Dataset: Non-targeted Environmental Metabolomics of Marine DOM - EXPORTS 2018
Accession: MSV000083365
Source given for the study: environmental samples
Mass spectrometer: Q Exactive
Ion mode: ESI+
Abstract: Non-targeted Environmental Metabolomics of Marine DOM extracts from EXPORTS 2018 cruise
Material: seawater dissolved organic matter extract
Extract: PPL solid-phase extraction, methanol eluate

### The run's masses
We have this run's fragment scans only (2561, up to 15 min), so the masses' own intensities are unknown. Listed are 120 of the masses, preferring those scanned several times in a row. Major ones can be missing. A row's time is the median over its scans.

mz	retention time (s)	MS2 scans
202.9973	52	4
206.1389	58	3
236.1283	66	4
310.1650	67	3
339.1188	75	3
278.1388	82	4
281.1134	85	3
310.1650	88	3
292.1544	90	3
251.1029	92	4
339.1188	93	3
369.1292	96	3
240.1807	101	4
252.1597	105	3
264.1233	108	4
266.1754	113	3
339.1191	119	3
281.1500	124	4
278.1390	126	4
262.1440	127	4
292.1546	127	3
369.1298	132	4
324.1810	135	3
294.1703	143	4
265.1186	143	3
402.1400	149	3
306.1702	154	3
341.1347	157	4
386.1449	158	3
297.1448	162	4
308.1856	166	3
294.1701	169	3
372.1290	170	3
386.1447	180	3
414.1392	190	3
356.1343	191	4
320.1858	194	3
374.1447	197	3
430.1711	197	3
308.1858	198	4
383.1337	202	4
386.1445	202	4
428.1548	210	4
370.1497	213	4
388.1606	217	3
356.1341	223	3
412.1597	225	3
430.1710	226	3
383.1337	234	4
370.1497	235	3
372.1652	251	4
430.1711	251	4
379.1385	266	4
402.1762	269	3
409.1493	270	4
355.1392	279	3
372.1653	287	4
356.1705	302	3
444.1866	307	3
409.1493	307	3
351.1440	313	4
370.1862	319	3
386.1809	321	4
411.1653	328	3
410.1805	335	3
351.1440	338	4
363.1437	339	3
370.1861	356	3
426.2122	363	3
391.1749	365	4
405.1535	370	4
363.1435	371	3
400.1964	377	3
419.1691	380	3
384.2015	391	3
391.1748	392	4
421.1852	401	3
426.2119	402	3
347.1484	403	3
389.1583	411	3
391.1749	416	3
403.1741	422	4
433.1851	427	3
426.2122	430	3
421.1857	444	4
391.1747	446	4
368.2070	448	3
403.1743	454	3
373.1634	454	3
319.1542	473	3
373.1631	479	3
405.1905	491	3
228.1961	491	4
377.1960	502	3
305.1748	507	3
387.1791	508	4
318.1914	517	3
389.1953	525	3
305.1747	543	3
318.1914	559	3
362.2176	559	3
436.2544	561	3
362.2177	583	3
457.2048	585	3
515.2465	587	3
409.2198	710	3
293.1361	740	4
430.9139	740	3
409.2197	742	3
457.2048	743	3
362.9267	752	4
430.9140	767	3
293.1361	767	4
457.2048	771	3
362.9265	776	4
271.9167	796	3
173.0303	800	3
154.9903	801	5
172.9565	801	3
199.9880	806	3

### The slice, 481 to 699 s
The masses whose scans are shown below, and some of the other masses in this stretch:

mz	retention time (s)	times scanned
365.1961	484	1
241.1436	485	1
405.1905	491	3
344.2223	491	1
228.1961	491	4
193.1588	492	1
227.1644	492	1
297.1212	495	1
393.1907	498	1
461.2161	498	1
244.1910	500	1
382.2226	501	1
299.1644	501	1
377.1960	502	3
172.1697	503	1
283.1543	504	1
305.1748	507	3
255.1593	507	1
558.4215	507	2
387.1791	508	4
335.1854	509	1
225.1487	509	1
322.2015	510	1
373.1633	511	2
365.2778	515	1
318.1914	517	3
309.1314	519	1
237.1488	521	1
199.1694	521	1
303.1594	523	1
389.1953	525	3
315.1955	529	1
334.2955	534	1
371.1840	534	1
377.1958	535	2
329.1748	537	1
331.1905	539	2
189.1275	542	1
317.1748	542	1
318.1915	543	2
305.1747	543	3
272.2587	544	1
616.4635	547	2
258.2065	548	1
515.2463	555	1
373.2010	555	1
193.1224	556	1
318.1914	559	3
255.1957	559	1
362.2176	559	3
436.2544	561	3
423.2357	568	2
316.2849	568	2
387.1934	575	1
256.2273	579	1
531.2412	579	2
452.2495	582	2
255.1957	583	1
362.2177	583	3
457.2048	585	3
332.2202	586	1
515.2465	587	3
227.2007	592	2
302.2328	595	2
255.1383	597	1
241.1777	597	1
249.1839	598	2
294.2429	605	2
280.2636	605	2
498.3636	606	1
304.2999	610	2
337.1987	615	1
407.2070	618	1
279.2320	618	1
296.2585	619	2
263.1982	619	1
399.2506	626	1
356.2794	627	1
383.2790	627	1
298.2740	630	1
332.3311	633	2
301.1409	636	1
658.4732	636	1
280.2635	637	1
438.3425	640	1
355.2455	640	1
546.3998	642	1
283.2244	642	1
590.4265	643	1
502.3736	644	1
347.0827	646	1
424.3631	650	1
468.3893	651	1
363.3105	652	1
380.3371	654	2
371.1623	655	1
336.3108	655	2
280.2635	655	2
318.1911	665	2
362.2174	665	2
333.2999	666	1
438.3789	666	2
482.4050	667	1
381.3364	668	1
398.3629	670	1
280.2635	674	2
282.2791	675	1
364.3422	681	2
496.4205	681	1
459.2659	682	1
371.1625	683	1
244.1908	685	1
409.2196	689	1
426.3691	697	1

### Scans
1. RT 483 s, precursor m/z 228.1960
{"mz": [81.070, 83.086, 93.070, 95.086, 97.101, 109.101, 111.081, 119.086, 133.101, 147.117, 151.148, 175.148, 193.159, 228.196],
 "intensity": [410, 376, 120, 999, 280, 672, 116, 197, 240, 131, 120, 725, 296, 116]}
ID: Composition C13H26NO2+; not identified further. Likely class: Fatty Acyls.

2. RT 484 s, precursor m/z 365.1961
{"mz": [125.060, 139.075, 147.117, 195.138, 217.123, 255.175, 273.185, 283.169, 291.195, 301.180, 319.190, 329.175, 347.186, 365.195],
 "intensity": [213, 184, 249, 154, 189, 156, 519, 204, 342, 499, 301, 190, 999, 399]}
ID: Composition C20H29O6+; not identified further.

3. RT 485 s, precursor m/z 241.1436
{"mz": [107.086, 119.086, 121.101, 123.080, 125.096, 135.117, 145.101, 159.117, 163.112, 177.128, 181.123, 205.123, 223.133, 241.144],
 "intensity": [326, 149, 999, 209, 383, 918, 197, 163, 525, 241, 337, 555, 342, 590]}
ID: C13H21O4+; most likely C13H20O4 as [M+H]+. No structure assigned.

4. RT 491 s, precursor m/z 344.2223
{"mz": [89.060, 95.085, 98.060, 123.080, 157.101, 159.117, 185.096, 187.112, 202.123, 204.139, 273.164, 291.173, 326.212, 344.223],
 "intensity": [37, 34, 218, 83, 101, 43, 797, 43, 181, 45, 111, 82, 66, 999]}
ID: Composition C21H30NO3+; not identified further.

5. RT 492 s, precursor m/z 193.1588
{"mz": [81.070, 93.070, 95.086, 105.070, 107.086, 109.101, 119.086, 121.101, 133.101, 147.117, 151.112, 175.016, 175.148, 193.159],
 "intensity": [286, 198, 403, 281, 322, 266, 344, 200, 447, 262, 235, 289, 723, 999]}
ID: Composition C13H21O+; not identified further. Possibly formed in the source.

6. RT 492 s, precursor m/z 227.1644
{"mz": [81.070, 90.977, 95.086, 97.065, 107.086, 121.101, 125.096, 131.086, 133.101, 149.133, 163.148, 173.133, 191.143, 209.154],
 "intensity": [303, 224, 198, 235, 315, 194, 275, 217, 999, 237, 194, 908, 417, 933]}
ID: Composition C13H23O3+; not identified further.

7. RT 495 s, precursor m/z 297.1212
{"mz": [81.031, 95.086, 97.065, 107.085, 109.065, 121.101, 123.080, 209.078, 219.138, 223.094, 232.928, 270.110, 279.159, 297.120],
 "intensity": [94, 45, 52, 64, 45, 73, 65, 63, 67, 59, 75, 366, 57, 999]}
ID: Neutral losses: HCN to 270.110. C15H18N2NaO3+; most likely C15H18N2O3 as [M+Na]+. No structure assigned.
Chance of each structure for C15H18N2O3 [M+Na]+: CCOC(=O)c1c(C)nn(-c2ccc(OC)cc2)c1C: 13%; none of these: 87%

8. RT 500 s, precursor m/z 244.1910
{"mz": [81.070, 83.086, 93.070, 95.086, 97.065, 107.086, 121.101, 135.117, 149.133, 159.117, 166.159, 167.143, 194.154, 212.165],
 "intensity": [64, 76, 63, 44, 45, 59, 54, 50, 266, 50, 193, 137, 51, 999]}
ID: C13H26NO3+; most likely C13H25NO3 as [M+H]+. No structure assigned. Likely class: Fatty Acyls.

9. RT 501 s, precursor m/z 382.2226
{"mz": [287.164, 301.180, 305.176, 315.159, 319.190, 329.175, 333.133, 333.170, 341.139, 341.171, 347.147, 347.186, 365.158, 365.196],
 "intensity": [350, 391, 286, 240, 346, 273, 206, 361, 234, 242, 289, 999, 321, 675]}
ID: C20H32NO6+; most likely C20H28O6 as [M+NH4]+. No structure assigned.

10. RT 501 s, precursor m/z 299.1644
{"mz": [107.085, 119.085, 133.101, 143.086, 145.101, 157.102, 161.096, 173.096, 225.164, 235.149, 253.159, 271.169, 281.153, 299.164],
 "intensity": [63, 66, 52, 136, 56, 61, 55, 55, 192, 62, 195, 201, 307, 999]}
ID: Composition C19H23O3+; not identified further.

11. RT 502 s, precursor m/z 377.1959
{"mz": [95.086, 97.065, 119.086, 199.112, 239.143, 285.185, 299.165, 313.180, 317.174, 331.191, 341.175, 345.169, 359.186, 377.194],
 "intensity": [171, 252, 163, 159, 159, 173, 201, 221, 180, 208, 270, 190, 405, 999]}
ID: Composition C21H29O6+; not identified further.

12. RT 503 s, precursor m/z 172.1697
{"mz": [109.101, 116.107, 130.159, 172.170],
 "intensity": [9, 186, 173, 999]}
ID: C10H22NO+; most likely C10H21NO as [M+H]+. No structure assigned.
Chance of each structure for C10H21NO [M+H]+: N,N-Dibutylacetamide, CCCCN(CCCC)C(C)=O: 17%; none of these: 83%

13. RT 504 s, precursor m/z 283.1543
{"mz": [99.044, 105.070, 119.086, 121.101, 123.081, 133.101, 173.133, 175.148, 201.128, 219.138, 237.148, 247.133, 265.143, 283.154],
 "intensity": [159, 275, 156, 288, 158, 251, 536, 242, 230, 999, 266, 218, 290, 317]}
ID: Level 3: related to the [M+H]+ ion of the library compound, CC(C(=O)O)=C1CCC2(C)CCC(=O)C(C)C2C1=O, with +H2O (+18.0106 Da). That gives C15H23O5+. The link is tentative.

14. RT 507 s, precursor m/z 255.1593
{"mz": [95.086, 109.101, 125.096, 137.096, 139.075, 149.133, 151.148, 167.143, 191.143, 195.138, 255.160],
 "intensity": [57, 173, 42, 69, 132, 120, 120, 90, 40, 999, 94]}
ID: Composition C14H23O4+; not identified further.

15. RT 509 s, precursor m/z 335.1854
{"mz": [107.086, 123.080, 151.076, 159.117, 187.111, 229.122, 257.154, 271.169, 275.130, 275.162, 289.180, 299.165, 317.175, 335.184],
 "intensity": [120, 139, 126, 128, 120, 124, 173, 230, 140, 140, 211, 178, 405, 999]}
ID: Composition C19H27O5+; not identified further.

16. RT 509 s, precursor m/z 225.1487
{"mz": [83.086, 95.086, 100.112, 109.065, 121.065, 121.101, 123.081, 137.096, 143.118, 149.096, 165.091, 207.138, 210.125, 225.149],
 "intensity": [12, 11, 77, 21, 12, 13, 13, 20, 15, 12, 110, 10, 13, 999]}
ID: C13H21O3+; most likely C13H20O3 as [M+H]+. No structure assigned.

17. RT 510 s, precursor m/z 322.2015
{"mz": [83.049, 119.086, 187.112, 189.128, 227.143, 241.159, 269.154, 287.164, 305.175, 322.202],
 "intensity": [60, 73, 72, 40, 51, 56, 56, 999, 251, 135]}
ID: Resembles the [M+NH4]+ spectrum of Psilostachyin B (C=C1C(=O)OC2C1CCC(C)=C1CCC(=O)OC12C, m/z 280.1543); the precursor differs by +C3H6. Formula C18H24O4, [M+NH4]+. The link is tentative.

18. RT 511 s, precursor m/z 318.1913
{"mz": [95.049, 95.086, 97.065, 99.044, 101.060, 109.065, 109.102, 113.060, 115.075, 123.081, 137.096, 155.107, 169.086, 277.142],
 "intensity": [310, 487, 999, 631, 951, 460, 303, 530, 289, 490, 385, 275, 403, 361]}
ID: C15H28NO6+; most likely C15H24O6 as [M+NH4]+. No structure assigned.

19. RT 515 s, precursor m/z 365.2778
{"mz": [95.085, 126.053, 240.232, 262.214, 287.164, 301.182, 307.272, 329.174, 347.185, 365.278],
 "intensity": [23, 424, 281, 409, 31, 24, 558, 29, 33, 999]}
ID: [M+Na]+ of C19H38N2O3: Lauramidopropyl betaine, CCCCCCCCCCCC(=O)NCCC[N+](C)(C)CC(=O)[O-], or an isomer much like it.

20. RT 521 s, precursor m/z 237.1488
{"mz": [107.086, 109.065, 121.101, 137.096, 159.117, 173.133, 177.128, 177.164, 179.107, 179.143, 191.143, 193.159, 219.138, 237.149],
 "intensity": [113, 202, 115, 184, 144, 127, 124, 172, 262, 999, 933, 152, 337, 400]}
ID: Composition C14H21O3+; not identified further.

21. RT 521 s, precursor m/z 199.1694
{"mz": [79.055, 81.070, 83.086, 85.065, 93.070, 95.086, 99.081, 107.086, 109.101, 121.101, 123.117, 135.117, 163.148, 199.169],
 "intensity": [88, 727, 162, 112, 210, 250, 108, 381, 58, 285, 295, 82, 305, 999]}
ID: Composition C12H23O2+; not identified further.

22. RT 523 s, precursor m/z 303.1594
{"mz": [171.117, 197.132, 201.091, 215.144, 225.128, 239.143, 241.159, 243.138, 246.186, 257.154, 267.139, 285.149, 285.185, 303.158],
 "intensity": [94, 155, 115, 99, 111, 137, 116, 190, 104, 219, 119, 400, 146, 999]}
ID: Composition C18H23O4+; not identified further.

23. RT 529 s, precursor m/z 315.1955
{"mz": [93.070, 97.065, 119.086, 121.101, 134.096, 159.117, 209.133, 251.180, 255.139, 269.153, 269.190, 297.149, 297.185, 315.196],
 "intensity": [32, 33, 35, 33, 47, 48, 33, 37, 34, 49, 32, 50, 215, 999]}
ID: Composition C20H27O3+; not identified further.

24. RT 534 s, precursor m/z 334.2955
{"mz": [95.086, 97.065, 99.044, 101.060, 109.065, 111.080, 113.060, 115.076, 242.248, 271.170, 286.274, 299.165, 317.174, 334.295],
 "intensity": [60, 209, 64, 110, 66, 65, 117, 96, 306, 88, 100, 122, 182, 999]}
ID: Ion formula probably C18H40NO4+.

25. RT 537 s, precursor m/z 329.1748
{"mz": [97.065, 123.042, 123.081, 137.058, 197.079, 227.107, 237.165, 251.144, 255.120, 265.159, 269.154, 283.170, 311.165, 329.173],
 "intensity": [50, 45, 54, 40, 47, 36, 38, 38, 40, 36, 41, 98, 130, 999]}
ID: Composition C20H25O4+; not identified further.

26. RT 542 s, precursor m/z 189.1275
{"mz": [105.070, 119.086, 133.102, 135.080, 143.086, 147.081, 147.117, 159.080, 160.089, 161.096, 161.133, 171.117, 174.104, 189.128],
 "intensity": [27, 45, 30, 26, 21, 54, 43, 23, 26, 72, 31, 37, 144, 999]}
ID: Composition C13H17O+; not identified further.

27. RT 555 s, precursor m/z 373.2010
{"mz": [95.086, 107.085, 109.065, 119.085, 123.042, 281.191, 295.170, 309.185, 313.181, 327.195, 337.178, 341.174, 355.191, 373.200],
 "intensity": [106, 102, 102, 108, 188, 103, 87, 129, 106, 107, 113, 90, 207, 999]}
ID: Composition C22H29O5+; not identified further.

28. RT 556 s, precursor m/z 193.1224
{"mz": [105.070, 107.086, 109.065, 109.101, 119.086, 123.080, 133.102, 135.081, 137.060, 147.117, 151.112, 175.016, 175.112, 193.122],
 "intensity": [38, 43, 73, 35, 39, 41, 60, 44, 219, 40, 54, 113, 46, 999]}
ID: Composition C12H17O2+; not identified further.

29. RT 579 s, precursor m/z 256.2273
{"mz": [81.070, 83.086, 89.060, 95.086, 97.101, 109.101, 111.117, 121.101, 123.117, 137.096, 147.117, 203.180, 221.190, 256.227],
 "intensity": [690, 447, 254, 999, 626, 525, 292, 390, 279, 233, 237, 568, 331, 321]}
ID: Composition C15H30NO2+; not identified further.

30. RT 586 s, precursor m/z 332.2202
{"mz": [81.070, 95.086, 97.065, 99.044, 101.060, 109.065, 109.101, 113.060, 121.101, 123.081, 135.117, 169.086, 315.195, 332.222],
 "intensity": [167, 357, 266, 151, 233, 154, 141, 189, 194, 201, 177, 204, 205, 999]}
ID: By mass alone: 121.101 C9H13+, 113.060 C6H9O2+, 101.060 C5H9O2+, 97.065 C6H9O+, 95.086 C7H11+.

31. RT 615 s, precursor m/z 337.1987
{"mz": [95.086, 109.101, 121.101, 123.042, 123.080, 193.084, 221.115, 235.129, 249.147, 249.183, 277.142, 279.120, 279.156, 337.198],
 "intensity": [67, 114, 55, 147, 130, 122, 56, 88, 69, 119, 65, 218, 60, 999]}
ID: Ion formula probably C17H30NaO5+.
Chance of each structure for C17H30O5 [M+Na]+: Cyclohexane-1,2-dicarboxylic mono hydroxyisononyl ester, CC(O)CCC(C)CCCOC(=O)C1CCCCC1C(=O)O: 21%; none of these: 79%

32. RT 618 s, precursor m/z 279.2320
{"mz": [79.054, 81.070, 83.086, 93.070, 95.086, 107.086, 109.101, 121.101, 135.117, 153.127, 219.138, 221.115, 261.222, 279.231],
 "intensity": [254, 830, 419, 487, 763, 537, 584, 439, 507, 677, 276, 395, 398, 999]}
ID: Composition C18H31O2+; not identified further.

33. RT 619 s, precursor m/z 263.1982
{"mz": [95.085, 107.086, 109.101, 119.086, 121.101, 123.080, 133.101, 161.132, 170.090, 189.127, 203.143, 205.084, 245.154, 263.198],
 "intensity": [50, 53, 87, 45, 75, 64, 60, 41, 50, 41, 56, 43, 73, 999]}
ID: C15H28NaO2+; most likely C15H28O2 as [M+Na]+. No structure assigned. This ion alone may not settle the call.

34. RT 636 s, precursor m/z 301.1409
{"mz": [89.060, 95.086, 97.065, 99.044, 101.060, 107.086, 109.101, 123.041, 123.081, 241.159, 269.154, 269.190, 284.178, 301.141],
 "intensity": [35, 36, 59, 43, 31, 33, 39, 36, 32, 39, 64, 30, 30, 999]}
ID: Ion formula probably C16H22NaO4+.

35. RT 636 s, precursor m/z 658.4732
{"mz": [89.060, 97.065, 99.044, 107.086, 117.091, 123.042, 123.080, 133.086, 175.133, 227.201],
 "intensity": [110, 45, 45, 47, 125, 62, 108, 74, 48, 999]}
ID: [M+NH4]+ of C32H64O12; a weak lead is CCCCCCCCCCCC(=O)OCCOCCOCCOCCOCCOCCOCCOCCOCCOCCO or something close to it. Likely class: Fatty Acyls.

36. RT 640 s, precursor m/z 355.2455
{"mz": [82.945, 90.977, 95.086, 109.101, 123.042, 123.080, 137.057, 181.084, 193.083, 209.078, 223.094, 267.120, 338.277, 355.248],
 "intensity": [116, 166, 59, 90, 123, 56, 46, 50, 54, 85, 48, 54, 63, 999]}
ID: By mass alone: 109.101 C8H13+, 95.086 C7H11+.

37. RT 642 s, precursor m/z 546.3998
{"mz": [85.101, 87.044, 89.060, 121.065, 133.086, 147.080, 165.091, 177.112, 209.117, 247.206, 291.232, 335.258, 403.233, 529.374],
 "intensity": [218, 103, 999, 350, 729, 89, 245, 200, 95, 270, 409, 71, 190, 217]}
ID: Neutral losses: NH3 to 529.374. [M+NH4]+ of C29H52O8; a weak lead is CCCCCCCCCc1ccc(OCCOCCOCCOCCOCCOCCOCCO)cc1 or something close to it.
Chance of each structure for C29H52O8 [M+NH4]+: CCCCCCCCCc1ccc(OCCOCCOCCOCCOCCOCCOCCO)cc1: 22%; CCCCCCC(C)(C)c1ccc(OCCOCCOCCOCCOCCOCCOCCO)cc1: 18%; none of these: 60%

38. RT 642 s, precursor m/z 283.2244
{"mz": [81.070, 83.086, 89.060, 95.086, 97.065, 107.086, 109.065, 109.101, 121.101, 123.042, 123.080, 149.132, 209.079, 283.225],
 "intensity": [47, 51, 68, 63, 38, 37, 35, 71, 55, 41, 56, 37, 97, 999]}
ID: By mass alone: 89.060 C4H9O2+, 83.086 C6H11+, 81.070 C6H9+. Commonly read as 89.060 (polyethylene glycol unit), though other structures fit.

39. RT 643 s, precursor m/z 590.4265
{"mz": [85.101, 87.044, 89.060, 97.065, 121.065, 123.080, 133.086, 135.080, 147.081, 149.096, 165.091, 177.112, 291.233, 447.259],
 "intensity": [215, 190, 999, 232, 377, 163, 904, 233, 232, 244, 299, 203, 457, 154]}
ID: [M+NH4]+ of C31H56O9; a weak lead is CCCCCCCCCc1ccc(OCCOCCOCCOCCOCCOCCOCCOCCO)cc1 or something close to it.
Chance of each structure for C31H56O9 [M+NH4]+: CCCCCCCCCc1ccc(OCCOCCOCCOCCOCCOCCOCCOCCO)cc1: 30%; CCCCCCC(C)(C)c1ccc(OCCOCCOCCOCCOCCOCCOCCOCCO)cc1: 20%; none of these: 50%

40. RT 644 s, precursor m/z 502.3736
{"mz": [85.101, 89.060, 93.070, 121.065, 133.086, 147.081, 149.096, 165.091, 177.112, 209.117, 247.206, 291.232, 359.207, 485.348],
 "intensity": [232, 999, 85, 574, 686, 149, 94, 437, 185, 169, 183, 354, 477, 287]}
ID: Neutral losses: NH3 to 485.348. C27H52NO7+; most likely C27H48O7 as [M+NH4]+. No structure assigned.
Chance of each structure for C27H48O7 [M+NH4]+: CCCCCCC(C)(C)c1ccc(OCCOCCOCCOCCOCCOCCO)cc1: 21%; CCCCCCCCCc1ccc(OCCOCCOCCOCCOCCOCCO)cc1: 14%; none of these: 65%

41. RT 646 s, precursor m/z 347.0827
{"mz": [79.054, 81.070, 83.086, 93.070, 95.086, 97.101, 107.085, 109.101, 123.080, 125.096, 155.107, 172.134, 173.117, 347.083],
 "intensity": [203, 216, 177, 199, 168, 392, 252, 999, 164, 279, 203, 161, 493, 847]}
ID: By mass alone: 125.096 C8H13O+, 109.101 C8H13+, 107.085 C8H11+, 97.101 C7H13+, 81.070 C6H9+.

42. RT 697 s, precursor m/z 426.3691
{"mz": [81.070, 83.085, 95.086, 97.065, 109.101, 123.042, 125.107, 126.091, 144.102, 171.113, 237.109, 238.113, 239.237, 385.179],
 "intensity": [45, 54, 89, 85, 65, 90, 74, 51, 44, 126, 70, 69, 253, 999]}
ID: By mass alone: 171.113 C8H15N2O2+, 125.107 C7H13N2+, 109.101 C8H13+, 97.065 C6H9O+, 95.086 C7H11+.

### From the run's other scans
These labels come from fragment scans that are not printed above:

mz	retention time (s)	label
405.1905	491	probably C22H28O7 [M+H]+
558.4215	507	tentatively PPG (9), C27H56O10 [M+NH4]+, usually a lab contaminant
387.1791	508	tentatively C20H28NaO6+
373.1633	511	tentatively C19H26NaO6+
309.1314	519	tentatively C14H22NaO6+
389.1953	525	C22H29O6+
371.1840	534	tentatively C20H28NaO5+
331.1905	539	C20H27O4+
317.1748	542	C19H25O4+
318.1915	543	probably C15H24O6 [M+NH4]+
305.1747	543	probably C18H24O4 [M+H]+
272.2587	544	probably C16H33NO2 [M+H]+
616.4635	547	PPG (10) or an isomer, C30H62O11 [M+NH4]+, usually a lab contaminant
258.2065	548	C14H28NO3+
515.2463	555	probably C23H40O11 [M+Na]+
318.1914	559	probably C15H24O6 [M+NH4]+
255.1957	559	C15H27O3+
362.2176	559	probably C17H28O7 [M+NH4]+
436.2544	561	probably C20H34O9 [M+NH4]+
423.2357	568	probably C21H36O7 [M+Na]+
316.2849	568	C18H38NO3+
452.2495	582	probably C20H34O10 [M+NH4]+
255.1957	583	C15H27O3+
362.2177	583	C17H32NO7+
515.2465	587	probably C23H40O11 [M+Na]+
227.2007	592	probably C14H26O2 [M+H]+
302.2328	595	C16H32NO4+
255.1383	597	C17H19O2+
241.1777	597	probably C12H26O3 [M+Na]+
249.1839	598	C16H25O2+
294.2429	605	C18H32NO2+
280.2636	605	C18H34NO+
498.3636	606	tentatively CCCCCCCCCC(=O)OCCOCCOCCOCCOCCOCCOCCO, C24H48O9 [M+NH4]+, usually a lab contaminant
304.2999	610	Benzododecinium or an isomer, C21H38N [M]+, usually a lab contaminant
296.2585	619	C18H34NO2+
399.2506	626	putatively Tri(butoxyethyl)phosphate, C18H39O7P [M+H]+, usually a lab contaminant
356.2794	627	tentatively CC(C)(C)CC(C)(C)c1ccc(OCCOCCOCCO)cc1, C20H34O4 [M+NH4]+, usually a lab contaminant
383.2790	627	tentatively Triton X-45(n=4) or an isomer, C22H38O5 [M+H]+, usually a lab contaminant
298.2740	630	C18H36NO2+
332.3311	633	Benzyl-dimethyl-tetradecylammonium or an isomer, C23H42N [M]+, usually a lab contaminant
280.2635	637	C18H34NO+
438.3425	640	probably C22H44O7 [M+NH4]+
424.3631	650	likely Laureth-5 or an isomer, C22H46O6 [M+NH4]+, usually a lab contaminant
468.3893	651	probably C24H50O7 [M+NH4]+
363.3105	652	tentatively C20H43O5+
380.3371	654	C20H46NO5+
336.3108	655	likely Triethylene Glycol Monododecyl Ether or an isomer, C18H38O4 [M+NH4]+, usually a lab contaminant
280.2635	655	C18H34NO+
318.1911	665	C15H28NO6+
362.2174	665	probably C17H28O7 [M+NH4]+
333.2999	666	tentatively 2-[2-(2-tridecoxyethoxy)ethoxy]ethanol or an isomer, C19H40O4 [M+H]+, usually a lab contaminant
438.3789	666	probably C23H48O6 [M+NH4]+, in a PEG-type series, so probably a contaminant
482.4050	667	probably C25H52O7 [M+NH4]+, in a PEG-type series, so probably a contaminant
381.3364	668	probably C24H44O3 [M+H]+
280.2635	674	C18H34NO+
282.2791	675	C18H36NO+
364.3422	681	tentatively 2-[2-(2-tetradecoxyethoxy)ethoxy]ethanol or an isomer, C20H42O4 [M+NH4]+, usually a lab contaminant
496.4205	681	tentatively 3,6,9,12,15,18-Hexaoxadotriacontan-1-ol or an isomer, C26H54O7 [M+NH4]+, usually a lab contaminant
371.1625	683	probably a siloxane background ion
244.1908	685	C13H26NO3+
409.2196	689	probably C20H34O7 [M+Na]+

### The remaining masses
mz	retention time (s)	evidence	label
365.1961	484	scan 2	C20H29O6+
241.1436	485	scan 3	probably C13H20O4 [M+H]+
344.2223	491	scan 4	C21H30NO3+
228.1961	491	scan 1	C13H26NO2+
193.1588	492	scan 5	C13H21O+
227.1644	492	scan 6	C13H23O3+
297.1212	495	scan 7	probably C15H18N2O3 [M+Na]+
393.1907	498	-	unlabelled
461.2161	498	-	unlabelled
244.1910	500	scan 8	probably C13H25NO3 [M+H]+
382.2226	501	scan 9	probably C20H28O6 [M+NH4]+
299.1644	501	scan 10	C19H23O3+
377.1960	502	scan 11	C21H29O6+
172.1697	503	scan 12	probably C10H21NO [M+H]+
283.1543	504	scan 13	C15H23O5+
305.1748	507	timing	probably [M+H]+ of the molecule that gives 322.2015 (C18H24O4)
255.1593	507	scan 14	C14H23O4+
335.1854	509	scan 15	C19H27O5+
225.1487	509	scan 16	probably C13H20O3 [M+H]+
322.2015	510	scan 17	probably C18H24O4 [M+NH4]+
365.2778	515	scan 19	Lauramidopropyl betaine or an isomer, C19H38N2O3 [M+Na]+, usually a lab contaminant
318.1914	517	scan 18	probably C15H24O6 [M+NH4]+
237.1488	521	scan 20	C14H21O3+
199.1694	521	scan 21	C12H23O2+
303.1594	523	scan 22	C18H23O4+
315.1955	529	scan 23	C20H27O3+
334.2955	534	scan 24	tentatively C18H40NO4+
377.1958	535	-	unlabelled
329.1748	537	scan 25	C20H25O4+
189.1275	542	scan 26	C13H17O+
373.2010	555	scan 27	C22H29O5+
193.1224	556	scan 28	C12H17O2+
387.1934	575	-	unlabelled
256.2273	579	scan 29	C15H30NO2+
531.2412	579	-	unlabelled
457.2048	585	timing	probably [M+Na]+ of the molecule that gives 452.2495 (C20H34O10)
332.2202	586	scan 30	unlabelled
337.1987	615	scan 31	tentatively C17H30NaO5+
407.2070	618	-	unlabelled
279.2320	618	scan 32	C18H31O2+
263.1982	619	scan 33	probably C15H28O2 [M+Na]+
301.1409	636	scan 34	tentatively C16H22NaO4+
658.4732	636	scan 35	tentatively CCCCCCCCCCCC(=O)OCCOCCOCCOCCOCCOCCOCCOCCOCCOCCO or an isomer, C32H64O12 [M+NH4]+, usually a lab contaminant
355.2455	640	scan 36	unlabelled
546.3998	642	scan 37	tentatively CCCCCCCCCc1ccc(OCCOCCOCCOCCOCCOCCOCCO)cc1 or an isomer, C29H52O8 [M+NH4]+, usually a lab contaminant
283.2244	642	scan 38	unlabelled
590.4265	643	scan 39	tentatively CCCCCCCCCc1ccc(OCCOCCOCCOCCOCCOCCOCCOCCO)cc1 or an isomer, C31H56O9 [M+NH4]+, usually a lab contaminant
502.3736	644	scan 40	probably C27H48O7 [M+NH4]+
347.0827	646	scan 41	unlabelled
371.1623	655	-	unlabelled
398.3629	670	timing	probably [M+NH4]+ of the molecule that gives 381.3364 (C24H44O3)
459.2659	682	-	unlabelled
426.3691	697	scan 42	unlabelled

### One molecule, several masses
- At 510 s, 2 masses probably come from one molecule, C18H24O4: 322.2015 [M+NH4]+ and 305.1748 [M+H]+.
- At 582 s, 2 masses probably come from one molecule, C20H34O10: 452.2495 [M+NH4]+ and 457.2048 [M+Na]+.
- At 668 s, 2 masses probably come from one molecule, C24H44O3: 381.3364 [M+H]+ and 398.3629 [M+NH4]+.